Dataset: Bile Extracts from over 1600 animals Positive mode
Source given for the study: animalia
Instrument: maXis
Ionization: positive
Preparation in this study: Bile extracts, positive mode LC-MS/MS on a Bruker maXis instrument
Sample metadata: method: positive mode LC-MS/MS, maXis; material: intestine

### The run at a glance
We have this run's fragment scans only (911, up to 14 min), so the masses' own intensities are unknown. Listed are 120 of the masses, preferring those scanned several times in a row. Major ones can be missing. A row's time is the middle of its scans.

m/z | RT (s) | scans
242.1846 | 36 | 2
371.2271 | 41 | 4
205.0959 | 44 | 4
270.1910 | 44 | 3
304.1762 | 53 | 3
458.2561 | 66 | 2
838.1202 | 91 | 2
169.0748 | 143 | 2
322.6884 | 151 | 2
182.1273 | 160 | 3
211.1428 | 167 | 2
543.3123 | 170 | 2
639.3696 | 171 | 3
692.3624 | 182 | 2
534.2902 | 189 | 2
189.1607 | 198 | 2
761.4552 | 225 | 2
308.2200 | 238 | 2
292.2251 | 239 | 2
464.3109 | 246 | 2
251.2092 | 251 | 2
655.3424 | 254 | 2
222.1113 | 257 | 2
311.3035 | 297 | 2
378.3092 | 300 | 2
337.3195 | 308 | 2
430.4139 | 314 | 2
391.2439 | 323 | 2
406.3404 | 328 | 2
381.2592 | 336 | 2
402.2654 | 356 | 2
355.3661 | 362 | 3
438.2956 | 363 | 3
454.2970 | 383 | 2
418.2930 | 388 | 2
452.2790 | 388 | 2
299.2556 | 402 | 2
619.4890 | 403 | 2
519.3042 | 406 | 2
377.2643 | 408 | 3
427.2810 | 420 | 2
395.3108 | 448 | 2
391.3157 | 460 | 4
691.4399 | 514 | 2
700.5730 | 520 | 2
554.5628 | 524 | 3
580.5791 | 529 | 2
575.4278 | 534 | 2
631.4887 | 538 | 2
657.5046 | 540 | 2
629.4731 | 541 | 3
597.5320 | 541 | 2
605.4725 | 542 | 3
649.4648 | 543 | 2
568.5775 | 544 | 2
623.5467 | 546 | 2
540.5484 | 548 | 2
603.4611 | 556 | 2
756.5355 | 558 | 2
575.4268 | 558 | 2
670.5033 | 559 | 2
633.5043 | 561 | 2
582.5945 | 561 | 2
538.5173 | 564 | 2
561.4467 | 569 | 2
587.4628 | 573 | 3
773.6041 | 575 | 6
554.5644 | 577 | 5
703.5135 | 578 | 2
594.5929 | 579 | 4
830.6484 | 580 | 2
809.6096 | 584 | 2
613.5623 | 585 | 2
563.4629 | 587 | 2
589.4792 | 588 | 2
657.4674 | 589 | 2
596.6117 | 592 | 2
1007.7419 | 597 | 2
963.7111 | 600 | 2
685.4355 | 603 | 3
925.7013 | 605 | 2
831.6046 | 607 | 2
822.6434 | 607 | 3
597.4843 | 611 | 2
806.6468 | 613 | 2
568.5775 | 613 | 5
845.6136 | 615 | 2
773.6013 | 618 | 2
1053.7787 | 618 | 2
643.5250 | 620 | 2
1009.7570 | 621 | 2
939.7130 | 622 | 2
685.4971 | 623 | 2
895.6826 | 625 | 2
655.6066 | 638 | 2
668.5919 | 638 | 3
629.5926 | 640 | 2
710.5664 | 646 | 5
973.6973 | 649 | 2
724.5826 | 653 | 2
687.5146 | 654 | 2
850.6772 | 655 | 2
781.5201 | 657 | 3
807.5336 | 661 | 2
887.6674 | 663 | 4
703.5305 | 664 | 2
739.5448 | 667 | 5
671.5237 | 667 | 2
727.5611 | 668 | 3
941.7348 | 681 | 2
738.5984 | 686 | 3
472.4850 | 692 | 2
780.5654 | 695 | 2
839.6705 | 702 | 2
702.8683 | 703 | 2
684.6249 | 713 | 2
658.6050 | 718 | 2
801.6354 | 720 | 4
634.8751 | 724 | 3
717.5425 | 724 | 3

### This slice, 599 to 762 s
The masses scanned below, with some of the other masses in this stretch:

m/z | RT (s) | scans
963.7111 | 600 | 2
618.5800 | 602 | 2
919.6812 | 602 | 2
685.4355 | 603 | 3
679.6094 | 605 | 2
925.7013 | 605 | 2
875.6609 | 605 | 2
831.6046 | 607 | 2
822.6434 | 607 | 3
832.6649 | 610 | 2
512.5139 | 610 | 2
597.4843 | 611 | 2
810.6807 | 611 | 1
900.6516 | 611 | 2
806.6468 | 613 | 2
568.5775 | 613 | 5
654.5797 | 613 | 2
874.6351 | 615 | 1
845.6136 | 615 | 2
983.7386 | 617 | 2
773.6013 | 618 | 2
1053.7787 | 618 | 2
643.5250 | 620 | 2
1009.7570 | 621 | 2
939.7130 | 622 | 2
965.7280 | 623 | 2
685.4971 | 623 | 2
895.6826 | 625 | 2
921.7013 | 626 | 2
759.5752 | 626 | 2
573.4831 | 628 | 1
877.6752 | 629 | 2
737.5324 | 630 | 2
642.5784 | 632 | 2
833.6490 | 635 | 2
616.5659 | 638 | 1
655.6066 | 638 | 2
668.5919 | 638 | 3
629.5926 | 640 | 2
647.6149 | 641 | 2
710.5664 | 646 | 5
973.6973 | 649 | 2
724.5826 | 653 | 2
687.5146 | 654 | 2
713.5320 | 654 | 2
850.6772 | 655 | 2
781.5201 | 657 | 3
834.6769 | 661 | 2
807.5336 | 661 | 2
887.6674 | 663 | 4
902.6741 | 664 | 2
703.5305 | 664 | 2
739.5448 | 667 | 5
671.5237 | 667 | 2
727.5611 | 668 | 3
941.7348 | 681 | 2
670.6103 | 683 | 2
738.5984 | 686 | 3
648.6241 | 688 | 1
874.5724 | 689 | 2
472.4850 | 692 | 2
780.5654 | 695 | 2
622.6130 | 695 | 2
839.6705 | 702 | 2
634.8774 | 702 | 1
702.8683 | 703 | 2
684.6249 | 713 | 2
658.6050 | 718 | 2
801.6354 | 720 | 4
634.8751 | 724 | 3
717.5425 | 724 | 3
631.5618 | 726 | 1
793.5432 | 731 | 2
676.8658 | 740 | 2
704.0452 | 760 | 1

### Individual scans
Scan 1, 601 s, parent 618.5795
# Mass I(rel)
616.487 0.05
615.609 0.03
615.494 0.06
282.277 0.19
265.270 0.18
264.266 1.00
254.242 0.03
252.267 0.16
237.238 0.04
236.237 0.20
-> [M+H]+ of Cer 18:1;O2/22:2, C40H75NO3 (rule-based lipid annotation).
Peak formulas, by exact mass:
- 236.237 C16H30N+
- 252.267 C17H34N+
- 264.266 C18H34N+
- 282.277 C18H36NO+

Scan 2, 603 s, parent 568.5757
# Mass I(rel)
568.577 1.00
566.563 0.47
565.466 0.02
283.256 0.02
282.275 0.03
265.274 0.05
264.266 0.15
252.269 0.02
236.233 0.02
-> Reads as inorganic or metal-containing ion. This scan alone may not settle the call. Confidence 0.51.

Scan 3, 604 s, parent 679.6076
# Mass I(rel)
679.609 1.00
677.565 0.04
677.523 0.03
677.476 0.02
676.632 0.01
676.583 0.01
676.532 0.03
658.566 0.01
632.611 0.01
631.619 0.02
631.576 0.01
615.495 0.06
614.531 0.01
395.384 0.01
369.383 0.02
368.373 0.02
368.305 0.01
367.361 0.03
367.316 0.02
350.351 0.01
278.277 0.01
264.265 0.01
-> Not annotated.

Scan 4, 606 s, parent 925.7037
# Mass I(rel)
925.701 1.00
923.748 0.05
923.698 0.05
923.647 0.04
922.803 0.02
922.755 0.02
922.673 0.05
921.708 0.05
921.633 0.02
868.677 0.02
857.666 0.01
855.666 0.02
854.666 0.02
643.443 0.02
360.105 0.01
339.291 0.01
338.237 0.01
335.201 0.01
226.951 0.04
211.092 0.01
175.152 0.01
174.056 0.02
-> Tentative composition C52H98N2O9P+. This scan alone may not settle the call.

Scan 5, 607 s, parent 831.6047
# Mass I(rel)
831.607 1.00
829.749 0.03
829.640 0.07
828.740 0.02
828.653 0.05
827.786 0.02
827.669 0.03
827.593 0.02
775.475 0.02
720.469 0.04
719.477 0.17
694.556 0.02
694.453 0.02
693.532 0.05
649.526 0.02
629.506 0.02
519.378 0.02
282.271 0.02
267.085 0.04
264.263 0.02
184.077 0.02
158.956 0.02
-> Ion formula C48H88KO8+; adduct and structure open. This ion alone may not settle the call.

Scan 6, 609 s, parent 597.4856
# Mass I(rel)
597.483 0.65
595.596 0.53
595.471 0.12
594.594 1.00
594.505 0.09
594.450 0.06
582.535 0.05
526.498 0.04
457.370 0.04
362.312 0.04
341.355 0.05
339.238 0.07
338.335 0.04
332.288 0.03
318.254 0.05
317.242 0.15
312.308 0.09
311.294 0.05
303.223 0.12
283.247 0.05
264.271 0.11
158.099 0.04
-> Tentative composition C37H66NaO4+. This scan alone may not settle the call.

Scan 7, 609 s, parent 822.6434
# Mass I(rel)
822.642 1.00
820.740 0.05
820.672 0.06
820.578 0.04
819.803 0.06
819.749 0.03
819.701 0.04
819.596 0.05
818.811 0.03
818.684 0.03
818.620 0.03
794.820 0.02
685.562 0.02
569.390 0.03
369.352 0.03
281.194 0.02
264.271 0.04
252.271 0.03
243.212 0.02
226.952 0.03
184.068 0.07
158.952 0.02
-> Tentative composition C46H89NNaO9+. This scan alone may not settle the call.

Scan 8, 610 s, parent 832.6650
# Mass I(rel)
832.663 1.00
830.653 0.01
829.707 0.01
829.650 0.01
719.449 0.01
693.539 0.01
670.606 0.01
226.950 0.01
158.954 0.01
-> Tentative composition C48H91NNaO8+. This ion alone may not settle the call.

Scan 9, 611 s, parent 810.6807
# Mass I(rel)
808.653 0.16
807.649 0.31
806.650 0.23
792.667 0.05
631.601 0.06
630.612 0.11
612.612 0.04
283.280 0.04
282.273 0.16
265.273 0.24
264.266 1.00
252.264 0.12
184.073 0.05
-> Fragments are those of a hexosylceramide. Mass fits HexCer 18:1;O2/24:1, C48H91NO8, as [M+H]+. Double-bond positions are not determined.
Peak formulas, by exact mass:
- 264.266 C18H34N+
- 630.612 C42H80NO2+ loss of C6H12O6
- 631.601 C42H79O3+ loss of C6H13NO5
- 792.667 C48H90NO7+ loss of H2O

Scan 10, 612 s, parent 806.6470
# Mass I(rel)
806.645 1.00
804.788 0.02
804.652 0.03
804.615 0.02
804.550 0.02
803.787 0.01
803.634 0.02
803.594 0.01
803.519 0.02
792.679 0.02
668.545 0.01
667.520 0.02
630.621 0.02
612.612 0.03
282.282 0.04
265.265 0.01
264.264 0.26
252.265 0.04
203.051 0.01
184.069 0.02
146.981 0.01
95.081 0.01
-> Tentative composition C48H88NO8+.

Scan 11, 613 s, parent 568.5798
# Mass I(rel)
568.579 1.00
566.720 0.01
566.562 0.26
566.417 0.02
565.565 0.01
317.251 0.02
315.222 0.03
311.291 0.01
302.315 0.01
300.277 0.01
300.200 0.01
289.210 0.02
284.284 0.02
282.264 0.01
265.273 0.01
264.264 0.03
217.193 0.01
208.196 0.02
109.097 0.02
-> Reads as inorganic or metal-containing ion. This scan alone may not settle the call. Confidence 0.74.

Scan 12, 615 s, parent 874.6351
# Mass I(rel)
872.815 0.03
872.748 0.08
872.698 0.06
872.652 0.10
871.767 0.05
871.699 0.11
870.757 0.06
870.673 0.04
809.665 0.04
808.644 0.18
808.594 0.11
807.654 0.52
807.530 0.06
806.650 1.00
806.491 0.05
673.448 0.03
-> Tentative composition C49H89NNaO10+. This ion alone may not settle the call. Confidence 0.81.
Peak formulas, by exact mass:
- 806.650 C48H88NO8+ loss of CHNaO2

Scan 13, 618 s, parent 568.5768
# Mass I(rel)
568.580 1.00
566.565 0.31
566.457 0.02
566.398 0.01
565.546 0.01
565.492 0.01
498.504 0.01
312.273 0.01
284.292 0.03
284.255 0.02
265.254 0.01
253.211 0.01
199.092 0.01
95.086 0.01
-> Reads as inorganic or metal-containing ion. Confidence 0.80.

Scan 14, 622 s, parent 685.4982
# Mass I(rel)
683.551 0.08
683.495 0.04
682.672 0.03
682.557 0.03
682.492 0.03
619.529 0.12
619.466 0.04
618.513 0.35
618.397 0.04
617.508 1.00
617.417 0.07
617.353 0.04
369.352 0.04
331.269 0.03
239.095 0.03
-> Reads as siloxane background ion. This scan alone may not settle the call. Confidence 0.93.

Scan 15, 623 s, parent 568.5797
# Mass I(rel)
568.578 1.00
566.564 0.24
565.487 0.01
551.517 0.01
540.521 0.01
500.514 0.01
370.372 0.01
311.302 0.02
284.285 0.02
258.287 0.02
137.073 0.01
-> Reads as inorganic or metal-containing ion. This scan alone may not settle the call. Confidence 0.71.

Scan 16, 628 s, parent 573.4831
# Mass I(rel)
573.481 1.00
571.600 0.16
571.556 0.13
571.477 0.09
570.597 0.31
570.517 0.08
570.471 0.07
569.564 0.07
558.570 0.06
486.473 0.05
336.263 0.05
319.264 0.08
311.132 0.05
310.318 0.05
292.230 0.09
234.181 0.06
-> Tentative composition C35H66NaO4+. This scan alone may not settle the call.

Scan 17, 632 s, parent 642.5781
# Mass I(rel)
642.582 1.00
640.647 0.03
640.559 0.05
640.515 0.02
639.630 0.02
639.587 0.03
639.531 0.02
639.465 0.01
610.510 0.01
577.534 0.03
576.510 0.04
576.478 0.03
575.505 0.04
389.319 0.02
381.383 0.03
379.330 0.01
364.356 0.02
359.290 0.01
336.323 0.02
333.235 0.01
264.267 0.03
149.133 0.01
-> Tentative composition C42H76NO3+. This scan alone may not settle the call.

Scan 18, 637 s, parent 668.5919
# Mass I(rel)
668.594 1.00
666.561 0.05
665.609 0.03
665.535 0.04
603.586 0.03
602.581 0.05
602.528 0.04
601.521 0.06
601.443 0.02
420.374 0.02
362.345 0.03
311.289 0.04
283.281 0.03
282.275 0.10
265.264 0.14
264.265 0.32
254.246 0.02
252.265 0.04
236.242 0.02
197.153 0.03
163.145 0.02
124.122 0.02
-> Probably Cer 44:6;O2, C44H77NO3, as [M+H]+. Confidence 0.76.
Peak formulas, by exact mass:
- 197.153 C12H21O2+
- 254.246 C16H32NO+
- 264.265 C18H34N+
- 282.275 C18H36NO+
- 602.528 C42H68NO+
- 602.581 C40H76NO2+ loss of C4H2O
- 668.594 precursor

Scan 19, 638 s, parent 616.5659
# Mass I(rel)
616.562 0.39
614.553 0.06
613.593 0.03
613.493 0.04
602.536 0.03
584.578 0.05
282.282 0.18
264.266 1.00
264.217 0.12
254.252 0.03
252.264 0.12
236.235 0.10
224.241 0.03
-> Probably Cer 40:4;O2, C40H73NO3, as [M+H]+. Confidence 0.81.
Peak formulas, by exact mass:
- 236.235 C16H30N+
- 264.266 C18H34N+
- 616.562 precursor

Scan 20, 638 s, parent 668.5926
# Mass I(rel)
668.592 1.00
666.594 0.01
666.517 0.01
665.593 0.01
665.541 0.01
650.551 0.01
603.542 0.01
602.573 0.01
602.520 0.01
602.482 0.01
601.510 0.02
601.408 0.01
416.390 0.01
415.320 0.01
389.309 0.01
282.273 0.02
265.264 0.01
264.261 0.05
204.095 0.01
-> Tentative composition C44H78NO3+.

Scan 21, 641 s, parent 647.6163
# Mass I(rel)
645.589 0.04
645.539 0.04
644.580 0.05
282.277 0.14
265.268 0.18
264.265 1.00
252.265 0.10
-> Probably Cer 42:3;O2, C42H79NO3, as [M+H]+. What was isolated is the M+1 isotope of that ion. Confidence 0.88.

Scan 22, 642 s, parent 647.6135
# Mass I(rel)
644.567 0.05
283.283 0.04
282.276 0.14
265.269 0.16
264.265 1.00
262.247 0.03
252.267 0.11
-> [M+H]+ of Cer 42:3;O2, C42H79NO3. What was isolated is the M+1 isotope of that ion. Confidence 0.91.

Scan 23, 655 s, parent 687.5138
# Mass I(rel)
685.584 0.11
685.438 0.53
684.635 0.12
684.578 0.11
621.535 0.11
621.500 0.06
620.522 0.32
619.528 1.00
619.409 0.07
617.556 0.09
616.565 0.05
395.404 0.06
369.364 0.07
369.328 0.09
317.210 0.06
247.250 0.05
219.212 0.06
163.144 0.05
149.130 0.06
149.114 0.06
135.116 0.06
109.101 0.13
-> Reads as inorganic or metal-containing ion. This scan alone may not settle the call. Confidence 0.77.

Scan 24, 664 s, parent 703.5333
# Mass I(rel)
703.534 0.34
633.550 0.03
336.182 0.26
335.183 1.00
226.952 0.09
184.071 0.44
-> Ranked ion formulas (unconfirmed): C38H76N2O7P+, score 0.11.

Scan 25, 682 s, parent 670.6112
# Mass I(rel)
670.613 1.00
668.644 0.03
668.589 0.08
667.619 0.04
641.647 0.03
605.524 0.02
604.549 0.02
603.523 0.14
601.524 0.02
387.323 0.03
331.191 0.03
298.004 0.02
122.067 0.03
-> Tentative composition C44H80NO3+. This scan alone may not settle the call.

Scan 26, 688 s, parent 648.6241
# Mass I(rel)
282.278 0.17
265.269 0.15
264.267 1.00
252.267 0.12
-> Lipid: Cer 18:1;O2/24:1 (C42H81NO3, [M+H]+). Double-bond positions are not determined.
Peak formulas, by exact mass:
- 252.267 C17H34N+
- 264.267 C18H34N+
- 282.278 C18H36NO+

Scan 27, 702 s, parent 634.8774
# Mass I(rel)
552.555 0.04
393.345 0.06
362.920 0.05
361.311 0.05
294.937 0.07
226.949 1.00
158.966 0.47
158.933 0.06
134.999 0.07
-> Reads as salt cluster ion. Confidence 0.80.

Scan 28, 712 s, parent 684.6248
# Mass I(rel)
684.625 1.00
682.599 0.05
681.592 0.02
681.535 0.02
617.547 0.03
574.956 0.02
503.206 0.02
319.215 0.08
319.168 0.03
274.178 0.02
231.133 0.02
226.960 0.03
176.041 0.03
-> Tentative composition C45H82NO3+. This ion alone may not settle the call.

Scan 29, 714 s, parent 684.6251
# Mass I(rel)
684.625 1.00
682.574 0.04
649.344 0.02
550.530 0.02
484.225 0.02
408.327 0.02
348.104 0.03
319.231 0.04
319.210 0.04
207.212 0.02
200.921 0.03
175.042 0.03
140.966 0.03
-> Tentative composition C45H82NO3+. This ion alone may not settle the call.

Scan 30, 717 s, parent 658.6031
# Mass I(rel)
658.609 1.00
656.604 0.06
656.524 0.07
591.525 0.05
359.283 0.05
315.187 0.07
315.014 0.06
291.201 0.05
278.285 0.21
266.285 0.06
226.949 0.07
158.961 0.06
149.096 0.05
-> Ion formula C41H81NNaO3+; adduct and structure open. This ion alone may not settle the call.

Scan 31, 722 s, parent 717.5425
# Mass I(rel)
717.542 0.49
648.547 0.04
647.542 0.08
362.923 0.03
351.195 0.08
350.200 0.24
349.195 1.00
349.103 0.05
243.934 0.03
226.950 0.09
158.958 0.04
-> C45H74NaO5+; most likely C45H74O5 as [M+Na]+. No structure assigned. This scan alone may not settle the call. Confidence 0.73.
Peak formulas, by exact mass:
- 351.195 C23H27O3+
- 717.542 precursor
Structure candidates for C45H74O5 [M+Na]+, most likely first:
- CCCCCC(O)C=CC1C(O)CC(O)C1CC=CCC(=O)OC1CCC2(C)C(=CCC3C2CCC2(C)C(C(C)CCCC(C)C)CCC32)C1 (0.33)
- not listed (0.67)

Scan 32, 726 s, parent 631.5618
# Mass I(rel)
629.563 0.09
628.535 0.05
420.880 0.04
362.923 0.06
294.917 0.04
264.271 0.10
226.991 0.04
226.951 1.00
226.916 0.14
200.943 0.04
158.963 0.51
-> Reads as inorganic or metal-containing ion. Confidence 0.80.

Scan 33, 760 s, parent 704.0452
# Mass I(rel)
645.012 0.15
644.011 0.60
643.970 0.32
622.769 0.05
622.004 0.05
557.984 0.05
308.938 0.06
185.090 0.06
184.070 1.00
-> C18H21F3N3O23+ fits the precursor's mass; [M+H]+ of C18H20F3N3O23. Structure not assigned.

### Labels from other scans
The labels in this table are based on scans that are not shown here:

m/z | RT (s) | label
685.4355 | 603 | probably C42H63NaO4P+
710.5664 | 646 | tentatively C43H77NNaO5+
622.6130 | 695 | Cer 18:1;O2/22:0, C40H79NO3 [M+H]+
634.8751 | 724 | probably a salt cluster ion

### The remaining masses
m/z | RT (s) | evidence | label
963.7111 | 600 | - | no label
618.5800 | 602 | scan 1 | Cer 18:1;O2/22:2, C40H75NO3 [M+H]+
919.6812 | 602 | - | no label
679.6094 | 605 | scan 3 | no label
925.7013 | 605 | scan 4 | tentatively C52H98N2O9P+
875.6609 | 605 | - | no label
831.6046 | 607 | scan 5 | probably C48H88KO8+
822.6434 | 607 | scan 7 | tentatively C46H89NNaO9+
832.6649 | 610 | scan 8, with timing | probably [M+Na]+ of the molecule that gives 810.6807 (HexCer 18:1;O2/24:1)
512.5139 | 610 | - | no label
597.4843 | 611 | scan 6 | tentatively C37H66NaO4+
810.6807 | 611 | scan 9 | HexCer 18:1;O2/24:1, C48H91NO8 [M+H]+
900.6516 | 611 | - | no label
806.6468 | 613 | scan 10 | tentatively C48H88NO8+
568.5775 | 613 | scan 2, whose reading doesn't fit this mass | no label
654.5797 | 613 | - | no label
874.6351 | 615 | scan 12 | tentatively C49H89NNaO10+
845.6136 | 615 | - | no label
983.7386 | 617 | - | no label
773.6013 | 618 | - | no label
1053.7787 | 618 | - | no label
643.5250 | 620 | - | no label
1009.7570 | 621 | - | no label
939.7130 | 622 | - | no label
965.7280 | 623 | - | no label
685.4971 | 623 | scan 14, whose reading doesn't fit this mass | no label
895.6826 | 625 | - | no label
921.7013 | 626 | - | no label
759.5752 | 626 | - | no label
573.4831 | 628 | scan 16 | tentatively C35H66NaO4+
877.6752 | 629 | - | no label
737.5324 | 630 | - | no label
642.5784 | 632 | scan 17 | tentatively C42H76NO3+
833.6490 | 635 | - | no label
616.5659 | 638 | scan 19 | likely Cer 40:4;O2, C40H73NO3 [M+H]+
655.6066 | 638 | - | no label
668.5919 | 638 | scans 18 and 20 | likely Cer 44:6;O2, C44H77NO3 [M+H]+
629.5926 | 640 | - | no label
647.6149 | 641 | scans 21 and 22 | perhaps an isotope peak of C42H80NO3+
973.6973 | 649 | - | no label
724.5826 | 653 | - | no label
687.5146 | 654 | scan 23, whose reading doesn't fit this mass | no label
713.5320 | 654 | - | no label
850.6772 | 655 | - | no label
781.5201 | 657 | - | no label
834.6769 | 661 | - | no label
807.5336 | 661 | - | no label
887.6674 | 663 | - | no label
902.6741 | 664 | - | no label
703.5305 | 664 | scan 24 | no label
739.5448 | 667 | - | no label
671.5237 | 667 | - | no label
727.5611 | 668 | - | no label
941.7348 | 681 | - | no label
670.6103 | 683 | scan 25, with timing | tentatively C44H80NO3+, though it may just be [M+Na]+ of the molecule that gives 648.6241 (Cer 18:1;O2/24:1)
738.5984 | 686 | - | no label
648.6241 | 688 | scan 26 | Cer 18:1;O2/24:1, C42H81NO3 [M+H]+
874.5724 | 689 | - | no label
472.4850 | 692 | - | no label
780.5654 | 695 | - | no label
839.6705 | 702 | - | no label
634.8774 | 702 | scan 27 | probably a salt cluster ion
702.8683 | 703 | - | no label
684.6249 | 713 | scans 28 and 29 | tentatively C45H82NO3+
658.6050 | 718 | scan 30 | probably C41H81NNaO3+
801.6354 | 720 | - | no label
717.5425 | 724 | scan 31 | probably C45H74O5 [M+Na]+
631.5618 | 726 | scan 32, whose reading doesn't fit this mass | no label
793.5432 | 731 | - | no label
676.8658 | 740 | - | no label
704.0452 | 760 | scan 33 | probably C18H20F3N3O23 [M+H]+

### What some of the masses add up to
- At 611 s, 2 masses probably come from one molecule, HexCer 18:1;O2/24:1 (C48H91NO8): 810.6807 [M+H]+ and 832.6649 [M+Na]+.